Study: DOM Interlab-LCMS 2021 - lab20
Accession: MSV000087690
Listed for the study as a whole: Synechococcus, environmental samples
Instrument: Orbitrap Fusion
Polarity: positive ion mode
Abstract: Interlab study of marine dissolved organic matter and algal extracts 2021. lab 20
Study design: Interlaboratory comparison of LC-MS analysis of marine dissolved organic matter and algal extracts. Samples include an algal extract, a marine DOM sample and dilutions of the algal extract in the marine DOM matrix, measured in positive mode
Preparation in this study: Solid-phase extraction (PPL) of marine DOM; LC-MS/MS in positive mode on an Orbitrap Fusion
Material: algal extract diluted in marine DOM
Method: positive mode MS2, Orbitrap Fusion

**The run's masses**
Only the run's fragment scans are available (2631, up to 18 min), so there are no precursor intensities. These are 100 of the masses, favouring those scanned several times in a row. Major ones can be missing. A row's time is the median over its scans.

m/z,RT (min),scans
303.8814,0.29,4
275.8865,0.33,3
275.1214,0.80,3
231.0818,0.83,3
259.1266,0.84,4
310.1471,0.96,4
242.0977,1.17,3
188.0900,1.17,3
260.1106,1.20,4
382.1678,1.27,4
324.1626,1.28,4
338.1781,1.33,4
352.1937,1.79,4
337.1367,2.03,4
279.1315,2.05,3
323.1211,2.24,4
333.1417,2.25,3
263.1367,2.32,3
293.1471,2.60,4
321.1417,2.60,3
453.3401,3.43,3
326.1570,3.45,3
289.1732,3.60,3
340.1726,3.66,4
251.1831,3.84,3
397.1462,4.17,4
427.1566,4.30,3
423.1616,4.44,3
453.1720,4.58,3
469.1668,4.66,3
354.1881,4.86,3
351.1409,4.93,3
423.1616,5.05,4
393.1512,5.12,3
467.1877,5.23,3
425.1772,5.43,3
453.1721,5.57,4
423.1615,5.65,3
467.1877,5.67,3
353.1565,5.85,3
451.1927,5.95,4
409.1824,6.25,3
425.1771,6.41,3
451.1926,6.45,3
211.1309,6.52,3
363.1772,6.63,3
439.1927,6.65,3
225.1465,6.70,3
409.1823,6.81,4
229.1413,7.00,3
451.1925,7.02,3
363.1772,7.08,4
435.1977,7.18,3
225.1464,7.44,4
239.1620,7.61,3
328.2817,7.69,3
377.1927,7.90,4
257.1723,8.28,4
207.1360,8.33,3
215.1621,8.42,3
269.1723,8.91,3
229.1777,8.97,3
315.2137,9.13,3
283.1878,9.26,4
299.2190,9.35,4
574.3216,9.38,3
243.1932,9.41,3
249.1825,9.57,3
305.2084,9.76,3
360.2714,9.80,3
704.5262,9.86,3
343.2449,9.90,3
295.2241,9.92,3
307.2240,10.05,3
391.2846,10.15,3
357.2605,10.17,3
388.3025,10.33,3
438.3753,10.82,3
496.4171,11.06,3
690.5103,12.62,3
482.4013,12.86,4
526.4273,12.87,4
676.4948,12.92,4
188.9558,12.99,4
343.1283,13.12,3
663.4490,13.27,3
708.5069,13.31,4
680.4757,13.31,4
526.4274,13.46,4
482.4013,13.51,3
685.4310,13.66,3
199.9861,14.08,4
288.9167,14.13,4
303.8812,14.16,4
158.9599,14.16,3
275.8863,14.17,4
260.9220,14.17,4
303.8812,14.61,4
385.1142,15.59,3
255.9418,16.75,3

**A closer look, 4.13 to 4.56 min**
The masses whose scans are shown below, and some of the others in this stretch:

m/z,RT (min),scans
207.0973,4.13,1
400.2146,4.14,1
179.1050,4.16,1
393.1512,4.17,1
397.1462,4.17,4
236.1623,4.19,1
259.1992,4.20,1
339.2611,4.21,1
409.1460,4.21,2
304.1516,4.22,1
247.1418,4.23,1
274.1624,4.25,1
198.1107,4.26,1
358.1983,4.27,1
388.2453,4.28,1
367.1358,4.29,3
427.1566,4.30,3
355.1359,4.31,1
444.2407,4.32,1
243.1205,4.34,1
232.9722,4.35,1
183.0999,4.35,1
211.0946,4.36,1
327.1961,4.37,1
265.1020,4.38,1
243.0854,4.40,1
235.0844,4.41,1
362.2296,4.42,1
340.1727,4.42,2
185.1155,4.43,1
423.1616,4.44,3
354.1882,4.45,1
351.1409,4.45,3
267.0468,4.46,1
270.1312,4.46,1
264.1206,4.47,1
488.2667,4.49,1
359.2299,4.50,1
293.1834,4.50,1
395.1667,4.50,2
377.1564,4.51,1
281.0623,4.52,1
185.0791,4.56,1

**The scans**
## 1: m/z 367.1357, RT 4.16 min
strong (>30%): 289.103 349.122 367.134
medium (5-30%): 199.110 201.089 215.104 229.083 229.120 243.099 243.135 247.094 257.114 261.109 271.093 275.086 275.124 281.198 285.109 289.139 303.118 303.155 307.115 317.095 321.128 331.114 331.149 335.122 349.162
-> C18H23O8+; most likely C18H22O8 as [M+H]+. No structure assigned. (p = 0.94).
Peaks: 199.110 = C14H15O+ (C4H8O7 lost); 201.089 = C13H13O2+ (C5H10O6 lost); 215.104 = C14H15O2+ (C4H8O6 lost); 229.083 = C14H13O3+ (C4H10O5 lost); 229.120 = C15H17O2+ (C3H6O6 lost); 243.099 = C15H15O3+ (C3H8O5 lost); 243.135 = C16H19O2+ (C2H4O6 lost); 247.094 = C14H15O4+ (C4H8O4 lost); 257.114 = C16H17O3+ (C2H6O5 lost); 261.109 = C15H17O4+ (C3H6O4 lost); 271.093 = C16H15O4+; 275.124 = C16H19O4+ (C2H4O4 lost); 285.109 = C17H17O4+; 307.115 = C16H19O6+ (C2H4O2 lost); 331.114 = C18H19O6+ (2 H2O lost); 367.134 = precursor

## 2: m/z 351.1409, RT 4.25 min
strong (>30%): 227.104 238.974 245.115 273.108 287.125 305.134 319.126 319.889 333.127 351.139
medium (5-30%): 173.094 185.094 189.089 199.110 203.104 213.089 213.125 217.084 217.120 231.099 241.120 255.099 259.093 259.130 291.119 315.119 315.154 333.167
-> C18H23O7+; most likely C18H22O7 as [M+H]+. No structure assigned. (p = 0.94).
Peaks: 173.094 = C12H13O+ (C6H10O6 lost); 185.094 = C13H13O+ (C5H10O6 lost); 189.089 = C12H13O2+ (C6H10O5 lost); 199.110 = C14H15O+ (C4H8O6 lost); 203.104 = C13H15O2+ (C5H8O5 lost); 213.089 = C14H13O2+ (C4H10O5 lost); 213.125 = C15H17O+ (C3H6O6 lost); 217.084 = C13H13O3+ (C5H10O4 lost); 217.120 = C14H17O2+ (C4H6O5 lost); 227.104 = C15H15O2+ (C3H8O5 lost); 231.099 = C14H15O3+ (C4H8O4 lost); 241.120 = C16H17O2+ (C2H6O5 lost); 245.115 = C15H17O3+ (C3H6O4 lost); 255.099 = C16H15O3+; 259.130 = C16H19O3+ (C2H4O4 lost); 273.108 = C16H17O4+ (C2H6O3 lost); 287.125 = C17H19O4+ (CH2O2 + H2O lost); 291.119 = C16H19O5+ (C2H4O2 lost); 315.119 = C18H19O5+ (2 H2O lost); 351.139 = precursor

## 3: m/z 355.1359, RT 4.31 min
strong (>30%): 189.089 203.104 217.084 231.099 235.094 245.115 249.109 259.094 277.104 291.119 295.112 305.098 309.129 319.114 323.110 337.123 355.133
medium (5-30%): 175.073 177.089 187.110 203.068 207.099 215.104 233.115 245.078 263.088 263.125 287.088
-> C17H23O8+; most likely C17H22O8 as [M+H]+. No structure assigned. (p = 0.97).
Peaks: 175.073 = C11H11O2+ (C6H12O6 lost); 177.089 = C11H13O2+ (C6H10O6 lost); 187.110 = C13H15O+ (C4H8O7 lost); 189.089 = C12H13O2+ (C5H10O6 lost); 203.068 = C12H11O3+ (C5H12O5 lost); 203.104 = C13H15O2+ (C4H8O6 lost); 207.099 = C12H15O3+ (C5H8O5 lost); 215.104 = C14H15O2+ (C3H8O6 lost); 217.084 = C13H13O3+ (C4H10O5 lost); 231.099 = C14H15O3+ (C3H8O5 lost); 233.115 = C14H17O3+ (C3H6O5 lost); 235.094 = C13H15O4+ (C4H8O4 lost); 245.078 = C14H13O4+; 245.115 = C15H17O3+ (C2H6O5 lost); 249.109 = C14H17O4+ (C3H6O4 lost); 259.094 = C15H15O4+; 263.088 = C14H15O5+ (C3H8O3 lost); 263.125 = C15H19O4+ (C2H4O4 lost); 277.104 = C15H17O5+ (C2H6O3 lost); 287.088 = C16H15O5+; 291.119 = C16H19O5+ (CH2O2 + H2O lost); 305.098 = C16H17O6+; 309.129 = C16H21O6+ (CH2O2 lost); 319.114 = C17H19O6+ (2 H2O lost); 323.110 = C16H19O7+ (CH4O lost); 355.133 = precursor

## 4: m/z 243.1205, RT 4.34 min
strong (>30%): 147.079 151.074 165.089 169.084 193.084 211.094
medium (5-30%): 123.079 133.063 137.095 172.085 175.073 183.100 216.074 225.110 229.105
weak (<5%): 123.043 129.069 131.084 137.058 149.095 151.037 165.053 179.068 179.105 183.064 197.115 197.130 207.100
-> Ion formula C12H19O5+; adduct and structure open. (p = 0.99).
Peaks: 123.079 = C8H11O+ (C4H8O4 lost); 129.069 = C10H9+; 133.063 = C9H9O+; 137.058 = C8H9O2+ (C4H10O3 lost); 137.095 = C9H13O+ (C3H6O4 lost); 147.079 = C10H11O+; 151.074 = C9H11O2+ (C3H8O3 lost); 165.089 = C10H13O2+ (C2H6O3 lost); 169.084 = C9H13O3+ (C3H6O2 lost); 175.073 = C11H11O2+; 179.105 = C11H15O2+ (CH2O2 + H2O lost); 183.064 = C9H11O4+ (C3H8O lost); 183.100 = C10H15O3+ (C2H4O2 lost); 193.084 = C11H13O3+; 197.115 = C11H17O3+ (CH2O2 lost); 207.100 = C12H15O3+ (2 H2O lost); 211.094 = C11H15O4+ (CH4O lost); 225.110 = C12H17O4+ (H2O lost); 229.105 = C11H17O5+ (CH2 lost)

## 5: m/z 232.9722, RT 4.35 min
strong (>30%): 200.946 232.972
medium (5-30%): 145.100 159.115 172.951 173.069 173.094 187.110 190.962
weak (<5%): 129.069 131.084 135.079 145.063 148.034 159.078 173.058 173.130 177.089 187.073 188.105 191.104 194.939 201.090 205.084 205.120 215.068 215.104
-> Mass differences fit CH4O to 200.946, C2H4O2 to 172.951.

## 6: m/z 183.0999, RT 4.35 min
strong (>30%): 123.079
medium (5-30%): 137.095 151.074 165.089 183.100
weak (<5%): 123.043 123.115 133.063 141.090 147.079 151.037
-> Ion formula C10H15O3+; adduct and structure open. (p = 1.00).
Peaks: 123.079 = C8H11O+ (C2H4O2 lost); 137.095 = C9H13O+ (CH2O2 lost); 147.079 = C10H11O+ (2 H2O lost); 151.074 = C9H11O2+ (CH4O lost); 165.089 = C10H13O2+ (H2O lost); 183.100 = precursor

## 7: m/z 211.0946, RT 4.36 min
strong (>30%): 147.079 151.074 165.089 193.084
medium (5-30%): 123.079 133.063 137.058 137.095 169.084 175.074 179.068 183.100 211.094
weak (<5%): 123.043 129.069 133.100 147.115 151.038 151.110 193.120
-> Ion formula C11H15O4+; adduct and structure open. (p = 1.00).
Peaks: 123.079 = C8H11O+ (C3H4O3 lost); 129.069 = C10H9+; 133.063 = C9H9O+ (C2H6O3 lost); 137.058 = C8H9O2+ (C3H6O2 lost); 137.095 = C9H13O+ (C2H2O3 lost); 147.079 = C10H11O+ (CH2O2 + H2O lost); 151.074 = C9H11O2+ (C2H4O2 lost); 165.089 = C10H13O2+ (CH2O2 lost); 169.084 = C9H13O3+ (C2H2O lost); 175.074 = C11H11O2+ (2 H2O lost); 179.068 = C10H11O3+ (CH4O lost); 183.100 = C10H15O3+ (CO lost); 193.084 = C11H13O3+ (H2O lost); 211.094 = precursor

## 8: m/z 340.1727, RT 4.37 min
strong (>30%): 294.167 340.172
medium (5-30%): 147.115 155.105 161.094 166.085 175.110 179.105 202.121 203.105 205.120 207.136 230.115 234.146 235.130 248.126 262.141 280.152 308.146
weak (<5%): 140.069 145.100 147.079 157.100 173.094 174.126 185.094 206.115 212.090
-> C17H26NO6+; most likely C17H25NO6 as [M+H]+. No structure assigned. (p = 0.96). Likely class: Carboxylic acids and derivatives.
Peaks: 140.069 = C7H10NO2+; 145.100 = C11H13+ (C6H13NO6 lost); 147.079 = C10H11O+ (C7H15NO5 lost); 147.115 = C11H15+ (C6H11NO6 lost); 155.105 = C9H15O2+ (C8H11NO4 lost); 157.100 = C12H13+ (C5H13NO6 lost); 161.094 = C11H13O+ (C6H13NO5 lost); 166.085 = C9H12NO2+ (C8H14O4 lost); 173.094 = C12H13O+ (C5H13NO5 lost); 174.126 = C12H16N+ (C5H10O6 lost); 175.110 = C12H15O+ (C5H11NO5 lost); 179.105 = C11H15O2+ (C6H11NO4 lost); 185.094 = C13H13O+; 202.121 = C13H16NO+ (C4H10O5 lost); 203.105 = C13H15O2+ (C4H11NO4 lost); 205.120 = C13H17O2+ (C4H9NO4 lost); 206.115 = C12H16NO2+ (C5H10O4 lost); 207.136 = C13H19O2+ (C4H7NO4 lost); 212.090 = C10H14NO4+ (C7H12O2 lost); 230.115 = C14H16NO2+; 234.146 = C14H20NO2+ (C3H6O4 lost); 235.130 = C14H19O3+ (C3H7NO3 lost); 248.126 = C14H18NO3+ (C3H8O3 lost); 262.141 = C15H20NO3+ (C2H6O3 lost); 280.152 = C15H22NO4+ (C2H4O2 lost); 294.167 = C16H24NO4+ (CH2O2 lost); 308.146 = C16H22NO5+ (CH4O lost); 340.172 = precursor

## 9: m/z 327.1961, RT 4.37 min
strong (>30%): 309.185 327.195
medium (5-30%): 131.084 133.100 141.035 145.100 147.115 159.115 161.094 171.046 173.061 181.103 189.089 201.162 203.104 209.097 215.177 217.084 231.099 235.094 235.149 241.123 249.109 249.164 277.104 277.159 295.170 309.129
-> Tentative composition C18H31O3S+. (p = 0.72).
Peaks: 131.084 = C10H11+; 133.100 = C10H13+ (C8H18O3S lost); 141.035 = C7H9OS+ (C11H22O2 lost); 145.100 = C11H13+; 147.115 = C11H15+ (C7H16O3S lost); 159.115 = C12H15+; 161.094 = C11H13O+; 171.046 = C8H11O2S+ (C10H20O lost); 173.061 = C8H13O2S+ (C10H18O lost); 181.103 = C11H17S+ (C7H14O3 lost); 201.162 = C15H21+; 209.097 = C12H17OS+ (C6H14O2 lost); 215.177 = C16H23+; 235.149 = C15H23S+ (C3H8O3 lost); 241.123 = C13H21O2S+ (C5H10O lost); 249.164 = C16H25S+ (C2H6O3 lost); 277.159 = C17H25OS+; 295.170 = C17H27O2S+ (CH4O lost); 309.185 = C18H29O2S+ (H2O lost); 327.195 = precursor

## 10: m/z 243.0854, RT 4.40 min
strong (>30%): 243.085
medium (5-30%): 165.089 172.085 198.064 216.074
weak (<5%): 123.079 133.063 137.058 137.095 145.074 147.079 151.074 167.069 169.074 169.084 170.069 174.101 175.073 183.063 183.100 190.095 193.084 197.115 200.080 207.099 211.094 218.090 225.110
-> Tentative: lumichrome (C12H10N4O2, [M+H]+), Cc1cc2nc3nc(O)nc(O)c3nc2cc1C, or a close isomer. Belongs to Pteridines and derivatives.
Peaks: 145.074 = C9H9N2+ (C3H2N2O2 lost); 170.069 = C10H8N3+ (C2H3NO2 lost); 172.085 = C10H10N3+ (C2HNO2 lost); 198.064 = C11H8N3O+ (CH3NO lost); 200.080 = C11H10N3O+ (HNCO lost); 216.074 = C11H10N3O2+ (HCN lost); 243.085 = precursor

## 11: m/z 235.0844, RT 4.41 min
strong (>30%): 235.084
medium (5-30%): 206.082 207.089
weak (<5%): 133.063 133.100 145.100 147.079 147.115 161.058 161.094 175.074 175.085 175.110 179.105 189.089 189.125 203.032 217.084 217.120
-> C15H11N2O+; most likely C15H10N2O as [M+H]+. No structure assigned. (p = 0.98).
Peaks: 206.082 = C14H10N2+•; 207.089 = C14H11N2+ (CO lost); 235.084 = precursor

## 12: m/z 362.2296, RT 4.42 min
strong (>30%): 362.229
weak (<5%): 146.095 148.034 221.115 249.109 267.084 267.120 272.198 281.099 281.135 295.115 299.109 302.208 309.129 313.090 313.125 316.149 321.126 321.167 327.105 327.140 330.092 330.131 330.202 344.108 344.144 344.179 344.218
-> Tentative composition C21H32NO4+.

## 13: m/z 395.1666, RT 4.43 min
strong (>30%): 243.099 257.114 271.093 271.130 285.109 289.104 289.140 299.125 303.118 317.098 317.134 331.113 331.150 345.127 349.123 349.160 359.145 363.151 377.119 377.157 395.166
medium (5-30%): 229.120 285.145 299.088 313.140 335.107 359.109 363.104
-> C20H27O8+; most likely C20H26O8 as [M+H]+. No structure assigned. (p = 0.94).
Peaks: 229.120 = C15H17O2+ (C5H10O6 lost); 243.099 = C15H15O3+ (C5H12O5 lost); 257.114 = C16H17O3+ (C4H10O5 lost); 271.130 = C17H19O3+ (C3H8O5 lost); 285.109 = C17H17O4+; 285.145 = C18H21O3+ (C2H6O5 lost); 289.104 = C16H17O5+ (C4H10O3 lost); 289.140 = C17H21O4+ (C3H6O4 lost); 299.088 = C17H15O5+; 299.125 = C18H19O4+; 313.140 = C19H21O4+; 317.098 = C17H17O6+; 331.113 = C18H19O6+; 331.150 = C19H23O5+ (CH2O2 + H2O lost); 359.145 = C20H23O6+ (2 H2O lost); 395.166 = precursor

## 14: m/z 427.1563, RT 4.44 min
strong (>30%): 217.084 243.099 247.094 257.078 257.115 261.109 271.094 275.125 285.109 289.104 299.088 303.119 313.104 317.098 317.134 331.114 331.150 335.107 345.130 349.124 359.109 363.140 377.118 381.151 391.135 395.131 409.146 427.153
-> C20H27O10+; most likely C20H26O10 as [M+H]+. No structure assigned. (p = 0.97).
Peaks: 217.084 = C13H13O3+; 243.099 = C15H15O3+ (C5H12O7 lost); 247.094 = C14H15O4+ (C6H12O6 lost); 257.115 = C16H17O3+ (C4H10O7 lost); 261.109 = C15H17O4+ (C5H10O6 lost); 275.125 = C16H19O4+ (C4H8O6 lost); 285.109 = C17H17O4+; 289.104 = C16H17O5+ (C4H10O5 lost); 299.088 = C17H15O5+; 303.119 = C17H19O5+ (C3H8O5 lost); 313.104 = C18H17O5+; 317.098 = C17H17O6+; 317.134 = C18H21O5+ (C2H6O5 lost); 331.114 = C18H19O6+; 331.150 = C19H23O5+ (CH4O5 lost); 345.130 = C19H21O6+; 349.124 = C18H21O7+ (C2H6O3 lost); 359.109 = C19H19O7+; 363.140 = C19H23O7+ (CH2O2 + H2O lost); 377.118 = C19H21O8+; 381.151 = C19H25O8+ (CH2O2 lost); 391.135 = C20H23O8+ (2 H2O lost); 427.153 = precursor

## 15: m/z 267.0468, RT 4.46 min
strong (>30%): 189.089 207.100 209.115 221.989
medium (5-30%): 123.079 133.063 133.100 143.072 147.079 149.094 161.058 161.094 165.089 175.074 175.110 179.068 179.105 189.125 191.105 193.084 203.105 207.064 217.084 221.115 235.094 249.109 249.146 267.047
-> C12H16BrN2+; most likely C12H15BrN2 as [M+H]+. No structure assigned. Much of the strong signal is not assigned to this ion.

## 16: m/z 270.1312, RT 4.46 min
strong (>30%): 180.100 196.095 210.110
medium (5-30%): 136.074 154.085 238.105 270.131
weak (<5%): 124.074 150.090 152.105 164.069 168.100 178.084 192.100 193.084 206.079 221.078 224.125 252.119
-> Ion formula C13H20NO5+; adduct and structure open. (p = 1.00).
Peaks: 124.074 = C7H10NO+ (C6H10O4 lost); 136.074 = C8H10NO+ (C5H10O4 lost); 150.090 = C9H12NO+ (C4H8O4 lost); 152.105 = C9H14NO+ (C4H6O4 lost); 154.085 = C8H12NO2+ (C5H8O3 lost); 164.069 = C9H10NO2+ (C4H10O3 lost); 178.084 = C10H12NO2+ (C3H8O3 lost); 180.100 = C10H14NO2+ (C3H6O3 lost); 196.095 = C10H14NO3+ (C3H6O2 lost); 210.110 = C11H16NO3+ (C2H4O2 lost); 238.105 = C12H16NO4+ (CH4O lost); 270.131 = precursor

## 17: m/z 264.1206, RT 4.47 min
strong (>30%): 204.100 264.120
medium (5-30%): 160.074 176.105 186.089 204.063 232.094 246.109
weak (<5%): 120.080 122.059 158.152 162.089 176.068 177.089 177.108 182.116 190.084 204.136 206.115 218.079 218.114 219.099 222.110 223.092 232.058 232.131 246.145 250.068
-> Ion formula C14H18NO4+; adduct and structure open. (p = 1.00).
Peaks: 120.080 = C8H10N+ (C6H8O4 lost); 160.074 = C10H10NO+ (C4H8O3 lost); 176.105 = C11H14NO+ (C3H4O3 lost); 177.089 = C11H13O2+ (C3H5NO2 lost); 182.116 = C10H16NO2+ (C4H2O2 lost); 186.089 = C12H12NO+ (C2H6O3 lost); 190.084 = C11H12NO2+ (C3H6O2 lost); 204.063 = C11H10NO3+ (C3H8O lost); 204.100 = C12H14NO2+ (C2H4O2 lost); 219.099 = C13H15O3+ (CH3NO lost); 232.094 = C13H14NO3+ (CH4O lost); 246.109 = C14H16NO3+ (H2O lost); 264.120 = precursor

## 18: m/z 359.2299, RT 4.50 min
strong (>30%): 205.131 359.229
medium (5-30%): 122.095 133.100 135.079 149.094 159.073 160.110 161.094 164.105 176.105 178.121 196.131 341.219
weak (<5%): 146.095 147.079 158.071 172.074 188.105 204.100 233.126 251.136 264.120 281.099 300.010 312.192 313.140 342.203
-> Ion formula C21H31N2O3+; adduct and structure open. (p = 0.93).
Peaks: 122.095 = C8H12N+; 133.100 = C10H13+; 135.079 = C9H11O+; 146.095 = C10H12N+; 147.079 = C10H11O+; 149.094 = C10H13O+; 160.110 = C11H14N+ (C10H17NO3 lost); 161.094 = C11H13O+ (C10H18N2O2 lost); 164.105 = C10H14NO+ (C11H17NO2 lost); 172.074 = C11H10NO+ (C10H21NO2 lost); 176.105 = C11H14NO+ (C10H17NO2 lost); 178.121 = C11H16NO+ (C10H15NO2 lost); 188.105 = C12H14NO+ (C9H17NO2 lost); 196.131 = C11H18NO2+ (C10H13NO lost); 204.100 = C12H14NO2+ (C9H17NO lost); 205.131 = C12H17N2O+ (C9H14O2 lost); 233.126 = C13H17N2O2+ (C8H14O lost); 251.136 = C13H19N2O3+ (C8H12 lost); 312.192 = C20H26NO2+ (CH5NO lost); 341.219 = C21H29N2O2+ (H2O lost); 342.203 = C21H28NO3+ (NH3 lost); 359.229 = precursor

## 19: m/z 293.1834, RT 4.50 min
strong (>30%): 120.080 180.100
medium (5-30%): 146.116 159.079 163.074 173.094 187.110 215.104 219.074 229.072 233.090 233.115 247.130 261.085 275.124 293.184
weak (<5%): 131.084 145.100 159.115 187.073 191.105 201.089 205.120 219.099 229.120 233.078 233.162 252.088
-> C16H25N2O3+; most likely C16H24N2O3 as [M+H]+. No structure assigned. (p = 0.98). Likely class: Carboxylic acids and derivatives.
Peaks: 120.080 = C8H10N+ (C8H15NO3 lost); 145.100 = C11H13+ (C5H12N2O3 lost); 146.116 = C7H16NO2+ (C9H9NO lost); 159.079 = C11H11O+ (C5H14N2O2 lost); 159.115 = C12H15+ (C4H10N2O3 lost); 163.074 = C10H11O2+ (C6H14N2O lost); 173.094 = C12H13O+ (C4H12N2O2 lost); 180.100 = C10H14NO2+ (C6H11NO lost); 187.110 = C13H15O+ (C3H10N2O2 lost); 201.089 = C13H13O2+; 205.120 = C13H17O2+ (C3H8N2O lost); 215.104 = C14H15O2+; 219.099 = C13H15O3+ (C3H10N2 lost); 229.120 = C15H17O2+; 233.115 = C14H17O3+ (C2H8N2 lost); 233.162 = C14H21N2O+ (C2H4O2 lost); 247.130 = C15H19O3+ (CH6N2 lost); 293.184 = precursor

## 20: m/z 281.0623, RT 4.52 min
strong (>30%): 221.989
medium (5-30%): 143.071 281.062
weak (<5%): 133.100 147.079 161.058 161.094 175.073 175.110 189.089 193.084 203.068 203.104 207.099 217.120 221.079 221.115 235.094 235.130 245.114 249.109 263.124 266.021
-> Ion formula C13H18BrN2+; adduct and structure open. (p = 0.99).
Possible structures for C13H18BrN2 [M]+ (probability): 2-(5-bromo-1H-indol-3-yl)ethyl-trimethylazanium, C[N+](C)(C)CCc1c[nH]c2ccc(Br)cc12 7%; C[N+](C)(C)CCc1c[nH]c2cc(Br)ccc12 (in silico) 6%; none of these 87%
Peaks: 143.071 = C10H9N+•; 221.989 = C10H9BrN+ (C3H9N lost); 281.062 = precursor

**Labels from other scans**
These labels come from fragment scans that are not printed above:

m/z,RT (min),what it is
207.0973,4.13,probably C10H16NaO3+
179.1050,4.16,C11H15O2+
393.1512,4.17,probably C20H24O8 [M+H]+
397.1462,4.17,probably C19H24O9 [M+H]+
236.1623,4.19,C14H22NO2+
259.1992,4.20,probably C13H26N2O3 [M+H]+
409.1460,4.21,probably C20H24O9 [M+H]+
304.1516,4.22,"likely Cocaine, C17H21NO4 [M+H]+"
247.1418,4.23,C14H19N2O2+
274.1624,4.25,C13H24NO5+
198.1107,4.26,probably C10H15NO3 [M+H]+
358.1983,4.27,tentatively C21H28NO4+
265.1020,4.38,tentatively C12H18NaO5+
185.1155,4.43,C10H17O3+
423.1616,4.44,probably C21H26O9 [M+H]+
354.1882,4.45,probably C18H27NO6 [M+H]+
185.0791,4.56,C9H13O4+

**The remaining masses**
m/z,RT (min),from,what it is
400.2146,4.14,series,"likely a PEG-type polymer or detergent, one of a series with steps of C2H4O"
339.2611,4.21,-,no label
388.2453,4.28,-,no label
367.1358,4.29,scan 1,probably C18H22O8 [M+H]+
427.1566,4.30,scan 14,probably C20H26O10 [M+H]+
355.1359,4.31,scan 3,probably C17H22O8 [M+H]+
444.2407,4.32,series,"likely a PEG-type polymer or detergent, one of a series with steps of C2H4O"
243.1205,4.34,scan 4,C12H19O5+
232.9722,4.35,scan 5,no label
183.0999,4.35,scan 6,C10H15O3+
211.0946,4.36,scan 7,C11H15O4+
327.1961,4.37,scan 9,tentatively C18H31O3S+
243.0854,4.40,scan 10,"tentatively lumichrome or an isomer, C12H10N4O2 [M+H]+"
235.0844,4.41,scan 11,probably C15H10N2O [M+H]+
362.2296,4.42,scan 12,tentatively C21H32NO4+
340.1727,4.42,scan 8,probably C17H25NO6 [M+H]+
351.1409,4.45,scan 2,probably C18H22O7 [M+H]+
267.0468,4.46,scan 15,probably C12H15BrN2 [M+H]+ (the spectrum may be mixed)
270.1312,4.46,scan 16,C13H20NO5+
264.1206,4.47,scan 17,C14H18NO4+
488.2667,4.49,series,"likely a PEG-type polymer or detergent, one of a series with steps of C2H4O"
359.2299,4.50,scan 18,C21H31N2O3+
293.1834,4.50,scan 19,probably C16H24N2O3 [M+H]+
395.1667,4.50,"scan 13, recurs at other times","probably C20H26O8 [M+H]+ (perhaps background, or a peak's tail)"
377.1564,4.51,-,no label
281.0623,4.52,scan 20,C13H18BrN2+